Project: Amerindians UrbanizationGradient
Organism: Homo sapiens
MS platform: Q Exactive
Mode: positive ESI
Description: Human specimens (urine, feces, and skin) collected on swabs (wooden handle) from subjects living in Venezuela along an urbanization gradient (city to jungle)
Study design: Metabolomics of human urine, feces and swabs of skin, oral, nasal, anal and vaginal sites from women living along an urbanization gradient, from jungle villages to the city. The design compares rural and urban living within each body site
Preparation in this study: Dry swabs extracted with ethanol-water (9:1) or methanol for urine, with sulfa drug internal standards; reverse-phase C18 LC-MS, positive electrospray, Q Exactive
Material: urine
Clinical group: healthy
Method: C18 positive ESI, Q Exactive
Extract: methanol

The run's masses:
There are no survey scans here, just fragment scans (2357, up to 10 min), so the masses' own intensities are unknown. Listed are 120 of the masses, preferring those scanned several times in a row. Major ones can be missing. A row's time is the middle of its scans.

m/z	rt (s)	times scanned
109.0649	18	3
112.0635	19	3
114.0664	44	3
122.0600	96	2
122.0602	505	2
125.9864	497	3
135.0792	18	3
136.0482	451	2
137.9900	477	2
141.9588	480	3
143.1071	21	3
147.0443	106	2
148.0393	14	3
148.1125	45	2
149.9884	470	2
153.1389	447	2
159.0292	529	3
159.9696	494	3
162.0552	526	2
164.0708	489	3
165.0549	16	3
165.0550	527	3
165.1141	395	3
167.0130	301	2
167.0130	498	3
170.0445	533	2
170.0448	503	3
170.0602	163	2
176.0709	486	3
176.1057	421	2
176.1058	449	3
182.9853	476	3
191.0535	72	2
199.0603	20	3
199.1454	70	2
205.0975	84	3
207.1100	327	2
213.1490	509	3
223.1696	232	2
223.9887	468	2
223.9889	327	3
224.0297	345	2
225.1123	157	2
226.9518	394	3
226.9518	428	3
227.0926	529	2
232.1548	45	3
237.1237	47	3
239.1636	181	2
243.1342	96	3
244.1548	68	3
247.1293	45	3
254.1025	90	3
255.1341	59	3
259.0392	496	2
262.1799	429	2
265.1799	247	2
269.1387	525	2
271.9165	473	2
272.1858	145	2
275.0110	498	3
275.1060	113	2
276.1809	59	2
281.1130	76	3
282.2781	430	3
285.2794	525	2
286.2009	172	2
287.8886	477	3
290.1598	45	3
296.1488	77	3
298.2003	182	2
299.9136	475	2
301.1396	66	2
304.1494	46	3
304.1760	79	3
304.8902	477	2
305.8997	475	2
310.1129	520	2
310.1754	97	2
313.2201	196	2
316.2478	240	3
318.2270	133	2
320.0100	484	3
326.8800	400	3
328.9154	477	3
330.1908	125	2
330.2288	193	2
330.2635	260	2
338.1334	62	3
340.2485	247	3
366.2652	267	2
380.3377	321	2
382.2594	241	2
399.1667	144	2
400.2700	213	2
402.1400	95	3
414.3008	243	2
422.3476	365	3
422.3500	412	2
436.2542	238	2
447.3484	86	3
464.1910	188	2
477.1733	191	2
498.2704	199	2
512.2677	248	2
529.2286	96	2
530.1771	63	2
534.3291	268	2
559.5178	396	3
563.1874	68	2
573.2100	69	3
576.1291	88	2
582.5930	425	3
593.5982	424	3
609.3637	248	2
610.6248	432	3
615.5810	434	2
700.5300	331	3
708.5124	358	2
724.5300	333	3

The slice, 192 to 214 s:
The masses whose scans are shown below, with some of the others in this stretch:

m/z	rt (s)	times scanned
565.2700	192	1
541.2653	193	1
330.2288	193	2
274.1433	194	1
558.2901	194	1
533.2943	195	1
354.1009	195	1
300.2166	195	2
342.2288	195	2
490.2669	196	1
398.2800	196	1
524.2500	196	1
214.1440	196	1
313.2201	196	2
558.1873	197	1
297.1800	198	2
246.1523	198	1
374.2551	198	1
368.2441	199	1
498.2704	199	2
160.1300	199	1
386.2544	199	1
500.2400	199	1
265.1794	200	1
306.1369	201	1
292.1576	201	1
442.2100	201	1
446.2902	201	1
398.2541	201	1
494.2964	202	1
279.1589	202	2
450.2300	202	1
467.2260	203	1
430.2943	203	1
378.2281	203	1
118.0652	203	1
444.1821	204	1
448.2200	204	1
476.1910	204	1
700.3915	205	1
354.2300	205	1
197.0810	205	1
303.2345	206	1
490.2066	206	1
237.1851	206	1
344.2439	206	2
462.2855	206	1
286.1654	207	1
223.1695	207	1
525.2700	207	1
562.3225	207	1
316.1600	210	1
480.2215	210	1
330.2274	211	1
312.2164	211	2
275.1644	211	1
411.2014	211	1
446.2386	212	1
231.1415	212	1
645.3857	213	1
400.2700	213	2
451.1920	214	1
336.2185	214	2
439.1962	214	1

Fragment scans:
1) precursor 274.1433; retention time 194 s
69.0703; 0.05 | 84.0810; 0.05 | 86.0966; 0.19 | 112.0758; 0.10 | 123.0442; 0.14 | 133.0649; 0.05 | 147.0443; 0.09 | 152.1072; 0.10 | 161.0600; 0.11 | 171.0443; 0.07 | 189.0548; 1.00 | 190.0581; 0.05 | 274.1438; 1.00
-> Composition C16H20NO3+; not identified further.

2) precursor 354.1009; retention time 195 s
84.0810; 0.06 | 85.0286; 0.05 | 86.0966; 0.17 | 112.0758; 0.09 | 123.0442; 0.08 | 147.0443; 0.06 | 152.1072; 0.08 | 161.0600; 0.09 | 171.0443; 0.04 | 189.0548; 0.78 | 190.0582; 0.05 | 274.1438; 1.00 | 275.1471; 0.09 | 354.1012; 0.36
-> Peaks explained: 274.1438 C16H20NO3+, 189.0548 C11H9O3+, 86.0966 C5H12N+. Ion C16H20NO6S+, likely [M+H]+ of C16H19NO6S; structure open.
Structure candidates for C16H19NO6S [M+H]+, most likely first:
  O=C(C=CC=Cc1ccc(O)c(OS(=O)(=O)O)c1)N1CCCCC1 (in silico) (0.08)
  O=C(C=CC=Cc1ccc(OS(=O)(=O)O)c(O)c1)N1CCCCC1 (in silico) (0.07)
  none of these (0.85)

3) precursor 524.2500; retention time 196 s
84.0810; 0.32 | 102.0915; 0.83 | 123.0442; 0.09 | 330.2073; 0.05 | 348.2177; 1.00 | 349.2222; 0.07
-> Precursor loses C6H8O6 to 348.2177. Ion C26H38NO10+, likely [M+H]+ of C26H37NO10; structure open.

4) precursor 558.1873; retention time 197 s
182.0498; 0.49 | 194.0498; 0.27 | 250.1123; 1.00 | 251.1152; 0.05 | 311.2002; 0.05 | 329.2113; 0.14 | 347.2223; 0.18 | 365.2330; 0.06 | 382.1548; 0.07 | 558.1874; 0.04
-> Ion C22H32N5O10S+, likely [M+H]+ of C22H31N5O10S; structure open. Class: Purine nucleosides.

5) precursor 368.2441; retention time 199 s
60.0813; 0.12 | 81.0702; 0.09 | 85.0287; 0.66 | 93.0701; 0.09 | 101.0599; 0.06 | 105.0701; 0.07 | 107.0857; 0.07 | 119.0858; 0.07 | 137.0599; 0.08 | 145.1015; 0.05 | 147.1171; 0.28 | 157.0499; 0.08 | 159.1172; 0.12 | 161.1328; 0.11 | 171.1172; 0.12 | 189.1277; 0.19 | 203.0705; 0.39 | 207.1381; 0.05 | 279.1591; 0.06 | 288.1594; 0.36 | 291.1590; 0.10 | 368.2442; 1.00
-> Assigned product ions: 288.1594 C17H22NO3+, 85.0287 C4H5O2+. CAR 13:3;O, C20H33NO5, [M+H]+; acylcarnitine by its class-specific fragments. The places of the oxygens and of any double bond are not determined.

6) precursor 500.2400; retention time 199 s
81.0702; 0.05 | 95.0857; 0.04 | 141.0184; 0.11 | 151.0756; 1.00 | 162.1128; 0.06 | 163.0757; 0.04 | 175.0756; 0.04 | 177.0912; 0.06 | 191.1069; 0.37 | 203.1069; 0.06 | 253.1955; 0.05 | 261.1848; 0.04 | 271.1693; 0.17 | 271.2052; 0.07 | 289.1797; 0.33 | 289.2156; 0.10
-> Fragments with one fitting formula: 162.1128 C7H16NO3+. Tentative formulas, best first: C26H34N3O7+ 0.24.

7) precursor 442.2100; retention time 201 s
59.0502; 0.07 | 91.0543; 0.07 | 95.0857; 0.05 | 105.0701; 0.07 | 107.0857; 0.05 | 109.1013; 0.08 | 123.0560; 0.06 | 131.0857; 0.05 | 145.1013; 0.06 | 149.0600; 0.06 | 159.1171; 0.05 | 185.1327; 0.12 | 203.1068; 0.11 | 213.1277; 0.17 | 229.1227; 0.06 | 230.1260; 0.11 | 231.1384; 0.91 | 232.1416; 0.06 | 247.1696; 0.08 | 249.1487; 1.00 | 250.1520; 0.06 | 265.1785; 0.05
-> Fragment formulas: 249.1487 C15H21O3+, 231.1384 C15H19O2+, 213.1277 C15H17O+, 185.1327 C14H17+. Ion C21H32NO9+, likely [M+NH4]+ of C21H28O9; structure open.

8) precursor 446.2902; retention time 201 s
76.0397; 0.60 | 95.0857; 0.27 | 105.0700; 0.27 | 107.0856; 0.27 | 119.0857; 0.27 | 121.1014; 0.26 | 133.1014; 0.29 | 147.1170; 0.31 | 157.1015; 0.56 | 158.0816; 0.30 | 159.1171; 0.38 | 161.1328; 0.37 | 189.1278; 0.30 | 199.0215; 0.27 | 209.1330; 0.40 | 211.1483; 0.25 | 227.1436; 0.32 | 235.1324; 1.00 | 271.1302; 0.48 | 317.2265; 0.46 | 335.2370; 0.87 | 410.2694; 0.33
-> Composition C26H40NO5+; not identified further. Class: Steroids and steroid derivatives.

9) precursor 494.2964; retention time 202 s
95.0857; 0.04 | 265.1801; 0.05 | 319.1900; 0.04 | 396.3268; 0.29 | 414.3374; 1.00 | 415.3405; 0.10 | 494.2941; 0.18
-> Ion C27H44NO5S+, likely [M+H]+ of C27H43NO5S; structure open.

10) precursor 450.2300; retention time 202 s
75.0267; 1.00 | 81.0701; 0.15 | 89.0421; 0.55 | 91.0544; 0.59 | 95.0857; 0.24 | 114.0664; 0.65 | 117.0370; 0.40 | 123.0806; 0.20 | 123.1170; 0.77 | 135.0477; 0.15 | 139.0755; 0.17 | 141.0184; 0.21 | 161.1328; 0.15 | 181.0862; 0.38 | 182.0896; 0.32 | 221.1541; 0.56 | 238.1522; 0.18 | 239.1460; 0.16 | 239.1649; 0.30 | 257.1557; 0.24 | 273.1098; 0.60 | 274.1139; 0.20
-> Fragments with one fitting formula: 123.1170 C9H15+, 123.0806 C8H11O+, 114.0664 C4H8N3O+, 95.0857 C7H11+, 91.0544 C7H7+. Commonly read as 91.0544 (benzyl or tropylium), though other structures fit.

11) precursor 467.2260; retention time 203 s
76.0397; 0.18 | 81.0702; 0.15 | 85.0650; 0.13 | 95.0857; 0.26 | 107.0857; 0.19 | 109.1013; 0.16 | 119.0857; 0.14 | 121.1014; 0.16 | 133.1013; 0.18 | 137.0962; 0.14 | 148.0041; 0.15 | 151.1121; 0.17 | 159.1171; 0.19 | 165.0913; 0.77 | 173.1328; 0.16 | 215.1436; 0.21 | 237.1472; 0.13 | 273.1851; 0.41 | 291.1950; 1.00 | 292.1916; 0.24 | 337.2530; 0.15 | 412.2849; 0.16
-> Precursor loses C6H8O6 to 291.1950. Fragments with one fitting formula: 159.1171 C12H15+, 133.1013 C10H13+, 107.0857 C8H11+, 95.0857 C7H11+, 76.0397 C2H6NO2+.

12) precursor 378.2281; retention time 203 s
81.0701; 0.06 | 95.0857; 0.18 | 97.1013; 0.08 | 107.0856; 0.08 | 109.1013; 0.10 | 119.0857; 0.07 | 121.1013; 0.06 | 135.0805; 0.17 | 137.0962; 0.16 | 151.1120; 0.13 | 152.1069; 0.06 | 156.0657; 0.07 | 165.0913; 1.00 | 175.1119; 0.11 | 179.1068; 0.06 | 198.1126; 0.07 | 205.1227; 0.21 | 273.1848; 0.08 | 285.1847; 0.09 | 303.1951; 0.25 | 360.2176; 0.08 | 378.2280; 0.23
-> Peaks explained: 303.1951 C19H27O3+, 205.1227 C13H17O2+, 165.0913 C10H13O2+, 95.0857 C7H11+. Composition C21H32NO5+; not identified further. Class: Carboxylic acids and derivatives.

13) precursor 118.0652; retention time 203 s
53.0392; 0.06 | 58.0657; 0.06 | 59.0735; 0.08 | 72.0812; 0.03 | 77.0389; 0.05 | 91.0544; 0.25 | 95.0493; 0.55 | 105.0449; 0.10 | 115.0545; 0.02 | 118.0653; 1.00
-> Precursor loses HCN to 91.0544. Fragments: 91.0544 C7H7+, 77.0389 C6H5+, 53.0392 C4H5+. Composition C8H8N+; not identified further.

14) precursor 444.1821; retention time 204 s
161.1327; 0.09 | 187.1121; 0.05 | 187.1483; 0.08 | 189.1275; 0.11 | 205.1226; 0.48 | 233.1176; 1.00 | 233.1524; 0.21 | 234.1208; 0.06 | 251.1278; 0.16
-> Fragments with one fitting formula: 161.1327 C12H17+. Tentative formulas, best first: C15H30N3O12+ 0.55.

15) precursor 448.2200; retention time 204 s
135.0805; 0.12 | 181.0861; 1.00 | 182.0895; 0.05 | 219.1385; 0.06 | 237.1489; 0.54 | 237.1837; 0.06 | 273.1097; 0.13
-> Best ion formula, uncertain: C20H34NO10+.

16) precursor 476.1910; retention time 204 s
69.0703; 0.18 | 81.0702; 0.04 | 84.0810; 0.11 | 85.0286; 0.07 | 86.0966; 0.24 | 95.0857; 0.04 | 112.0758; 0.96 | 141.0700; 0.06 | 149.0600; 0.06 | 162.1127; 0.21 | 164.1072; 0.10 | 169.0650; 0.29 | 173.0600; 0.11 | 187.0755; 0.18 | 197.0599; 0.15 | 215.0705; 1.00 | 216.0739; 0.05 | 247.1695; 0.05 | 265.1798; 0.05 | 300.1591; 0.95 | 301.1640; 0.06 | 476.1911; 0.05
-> Precursor loses C6H8O6 to 300.1591. Fragments: 300.1591 C18H22NO3+, 215.0705 C13H11O3+, 112.0758 C6H10NO+. Ion C24H30NO9+, likely [M+H]+ of C24H29NO9; structure open.

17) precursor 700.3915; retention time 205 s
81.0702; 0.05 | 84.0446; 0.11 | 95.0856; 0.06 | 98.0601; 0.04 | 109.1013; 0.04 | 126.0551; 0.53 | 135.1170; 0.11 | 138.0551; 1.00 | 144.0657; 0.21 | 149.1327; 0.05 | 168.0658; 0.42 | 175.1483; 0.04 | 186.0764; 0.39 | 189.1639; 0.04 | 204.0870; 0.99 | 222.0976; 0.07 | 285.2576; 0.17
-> Fragments: 204.0870 C8H14NO5+, 186.0764 C8H12NO4+, 168.0658 C8H10NO3+, 144.0657 C6H10NO3+, 138.0551 C7H8NO2+, 126.0551 C6H8NO2+. Composition C35H58NO13+; not identified further.

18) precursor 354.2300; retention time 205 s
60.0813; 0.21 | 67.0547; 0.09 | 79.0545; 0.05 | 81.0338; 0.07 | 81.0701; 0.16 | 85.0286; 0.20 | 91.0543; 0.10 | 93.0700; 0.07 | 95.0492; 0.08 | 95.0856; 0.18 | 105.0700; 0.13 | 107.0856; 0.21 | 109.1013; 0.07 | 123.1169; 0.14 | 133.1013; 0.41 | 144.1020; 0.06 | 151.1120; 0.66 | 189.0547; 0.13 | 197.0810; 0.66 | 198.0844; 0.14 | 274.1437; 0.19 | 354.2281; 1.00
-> Ion C19H32NO5+, likely [M+H]+ of C19H31NO5; structure open. Class: Fatty Acyls.
Structure candidates for C19H31NO5 [M+H]+, most likely first:
  CCC=CCC1C(=O)CCC1CC(=O)OC(CC(=O)[O-])C[N+](C)(C)C (in silico) (0.18)
  none of these (0.82)

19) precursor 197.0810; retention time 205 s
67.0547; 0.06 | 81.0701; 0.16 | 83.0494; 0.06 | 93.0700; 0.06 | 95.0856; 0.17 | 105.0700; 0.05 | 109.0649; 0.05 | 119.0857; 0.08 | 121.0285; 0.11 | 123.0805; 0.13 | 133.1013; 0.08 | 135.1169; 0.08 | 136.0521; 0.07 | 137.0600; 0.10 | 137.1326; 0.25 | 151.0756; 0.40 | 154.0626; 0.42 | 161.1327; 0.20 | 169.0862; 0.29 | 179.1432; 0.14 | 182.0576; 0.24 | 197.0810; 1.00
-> Composition C10H13O4+; not identified further.

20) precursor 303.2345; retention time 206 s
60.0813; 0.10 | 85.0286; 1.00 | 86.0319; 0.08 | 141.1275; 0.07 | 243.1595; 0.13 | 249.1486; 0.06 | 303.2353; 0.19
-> Fragments with one fitting formula: 141.1275 C9H17O+, 85.0286 C4H5O2+, 60.0813 C3H10N+. Commonly read as 85.0286 (the acylcarnitine marker), though other structures fit.

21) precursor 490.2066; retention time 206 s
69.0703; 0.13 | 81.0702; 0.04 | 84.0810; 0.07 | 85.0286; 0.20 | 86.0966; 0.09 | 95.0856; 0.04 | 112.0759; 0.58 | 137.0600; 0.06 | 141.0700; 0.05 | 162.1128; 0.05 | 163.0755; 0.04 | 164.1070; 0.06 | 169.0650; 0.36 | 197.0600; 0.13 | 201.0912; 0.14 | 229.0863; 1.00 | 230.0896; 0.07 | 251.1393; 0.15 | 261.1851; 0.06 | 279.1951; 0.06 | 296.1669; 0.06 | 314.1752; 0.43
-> Precursor loses C6H8O6 to 314.1752. Assigned product ions: 314.1752 C19H24NO3+, 229.0863 C14H13O3+, 112.0759 C6H10NO+. Ion C25H32NO9+, likely [M+H]+ of C25H31NO9; structure open.
Structure candidates for C25H31NO9 [M+H]+, most likely first:
  COc1cc(C=CC=CC=CC(=O)N2CCCCC2)ccc1OC1OC(C(=O)O)C(O)C(O)C1O (in silico) (0.15)
  none of these (0.85)

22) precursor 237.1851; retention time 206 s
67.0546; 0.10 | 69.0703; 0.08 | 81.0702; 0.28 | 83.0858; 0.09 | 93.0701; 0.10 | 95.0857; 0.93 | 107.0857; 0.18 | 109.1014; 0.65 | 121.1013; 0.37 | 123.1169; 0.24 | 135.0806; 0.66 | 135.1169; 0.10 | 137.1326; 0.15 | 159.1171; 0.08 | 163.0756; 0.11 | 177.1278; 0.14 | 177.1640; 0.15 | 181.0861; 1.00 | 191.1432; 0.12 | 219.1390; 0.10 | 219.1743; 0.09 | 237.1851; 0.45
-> Precursor loses C2H6O to 191.1432, C2H4O2 to 177.1640. Ion C15H25O2+, likely [M+H]+ of C15H24O2; structure open.
Structure candidates for C15H24O2 [M+H]+, most likely first:
  farnesoic acid, CC(C)=CCCC(C)=CCCC(C)=CC(=O)O (0.08)
  Sanghuanglin, C=C1CCCC(C)(C)C1CCC(C)=CC(=O)O (0.05)
  none of these (0.87)

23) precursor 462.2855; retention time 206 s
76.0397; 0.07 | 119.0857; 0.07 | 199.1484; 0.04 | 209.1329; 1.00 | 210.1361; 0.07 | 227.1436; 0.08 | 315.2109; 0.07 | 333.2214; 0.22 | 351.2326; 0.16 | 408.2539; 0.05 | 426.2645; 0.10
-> Assigned product ions: 333.2214 C24H29O+, 209.1329 C16H17+. Ion C26H40NO6+, likely [M+H]+ of C26H39NO6; structure open. Class: Steroids and steroid derivatives.
Structure candidates for C26H39NO6 [M+H]+, most likely first:
  CC(CCC(=O)NCC(=O)O)C1CCC2C3C(O)CC4=CC(=O)CCC4(C)C3CC(O)C12C (in silico) (0.10)
  none of these (0.90)

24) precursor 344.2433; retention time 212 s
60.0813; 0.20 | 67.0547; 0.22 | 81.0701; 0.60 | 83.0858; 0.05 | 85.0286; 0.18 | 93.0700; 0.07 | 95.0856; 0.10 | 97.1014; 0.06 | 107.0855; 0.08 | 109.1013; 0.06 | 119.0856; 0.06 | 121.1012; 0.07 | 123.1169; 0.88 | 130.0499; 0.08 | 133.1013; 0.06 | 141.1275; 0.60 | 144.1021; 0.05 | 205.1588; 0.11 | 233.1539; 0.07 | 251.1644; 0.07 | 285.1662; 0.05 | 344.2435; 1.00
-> Assigned ions: 141.1275 C9H17O+, 123.1169 C9H15+, 85.0286 C4H5O2+, 81.0701 C6H9+, 67.0547 C5H7+, 60.0813 C3H10N+. Ion C18H34NO5+, likely [M+H]+ of C18H33NO5; structure open.

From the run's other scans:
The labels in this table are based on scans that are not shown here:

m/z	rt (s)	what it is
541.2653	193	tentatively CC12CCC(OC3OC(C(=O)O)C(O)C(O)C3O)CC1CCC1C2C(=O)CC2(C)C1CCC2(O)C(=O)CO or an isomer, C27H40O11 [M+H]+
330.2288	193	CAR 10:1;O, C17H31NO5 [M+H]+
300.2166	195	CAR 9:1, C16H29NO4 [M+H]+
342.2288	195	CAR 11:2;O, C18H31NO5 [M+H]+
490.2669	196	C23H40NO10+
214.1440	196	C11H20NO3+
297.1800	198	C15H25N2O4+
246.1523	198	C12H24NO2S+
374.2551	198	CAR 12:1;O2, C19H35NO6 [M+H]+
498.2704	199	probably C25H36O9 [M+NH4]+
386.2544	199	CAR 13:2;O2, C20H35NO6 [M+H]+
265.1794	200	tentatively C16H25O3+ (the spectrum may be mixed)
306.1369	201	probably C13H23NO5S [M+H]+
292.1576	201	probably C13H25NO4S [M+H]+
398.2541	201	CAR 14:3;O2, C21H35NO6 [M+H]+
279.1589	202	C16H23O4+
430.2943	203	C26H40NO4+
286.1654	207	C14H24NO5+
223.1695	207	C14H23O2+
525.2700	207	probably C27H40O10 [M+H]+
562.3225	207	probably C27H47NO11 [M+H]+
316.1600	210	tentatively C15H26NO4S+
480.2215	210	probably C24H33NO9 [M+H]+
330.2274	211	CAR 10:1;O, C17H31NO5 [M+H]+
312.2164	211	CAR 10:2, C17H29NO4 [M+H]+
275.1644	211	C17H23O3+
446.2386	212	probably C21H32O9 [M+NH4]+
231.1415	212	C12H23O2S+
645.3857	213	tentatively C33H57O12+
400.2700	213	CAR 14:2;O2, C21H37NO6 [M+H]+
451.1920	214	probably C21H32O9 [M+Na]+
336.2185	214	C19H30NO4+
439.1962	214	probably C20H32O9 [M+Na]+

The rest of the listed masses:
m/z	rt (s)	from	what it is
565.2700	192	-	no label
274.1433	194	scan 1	C16H20NO3+
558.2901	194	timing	probably [M+NH4]+ of the molecule that gives 541.2653 (C27H40O11)
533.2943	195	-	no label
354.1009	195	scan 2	probably C16H19NO6S [M+H]+
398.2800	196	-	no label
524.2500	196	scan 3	probably C26H37NO10 [M+H]+
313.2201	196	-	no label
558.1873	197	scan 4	probably C22H31N5O10S [M+H]+
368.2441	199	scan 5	CAR 13:3;O, C20H33NO5 [M+H]+
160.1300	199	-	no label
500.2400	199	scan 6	no label
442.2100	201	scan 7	probably C21H28O9 [M+NH4]+
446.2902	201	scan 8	C26H40NO5+
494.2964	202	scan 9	probably C27H43NO5S [M+H]+
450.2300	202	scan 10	no label
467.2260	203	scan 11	no label
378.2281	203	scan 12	C21H32NO5+
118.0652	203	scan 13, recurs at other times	probably C8H8N+ (perhaps background, or a peak's tail)
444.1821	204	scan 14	no label
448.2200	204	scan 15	tentatively C20H34NO10+
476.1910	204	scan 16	probably C24H29NO9 [M+H]+
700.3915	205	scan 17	C35H58NO13+
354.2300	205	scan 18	probably C19H31NO5 [M+H]+
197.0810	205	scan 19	C10H13O4+
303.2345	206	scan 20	no label
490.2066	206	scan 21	probably C25H31NO9 [M+H]+
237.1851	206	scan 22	probably C15H24O2 [M+H]+
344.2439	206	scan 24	probably C18H33NO5 [M+H]+
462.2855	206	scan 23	probably C26H39NO6 [M+H]+
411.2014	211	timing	probably [M+H-H2O]+ of the molecule that gives 446.2386 (C21H32O9)

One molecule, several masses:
- At 193 s, 2 masses probably come from one molecule, tentatively CC12CCC(OC3OC(C(=O)O)C(O)C(O)C3O)CC1CCC1C2C(=O)CC2(C)C1CCC2(O)C(=O)CO or an isomer (C27H40O11): 541.2653 [M+H]+ and 558.2901 [M+NH4]+.
- At 212 s, 2 masses probably come from one molecule, C21H32O9: 446.2386 [M+NH4]+ and 411.2014 [M+H-H2O]+.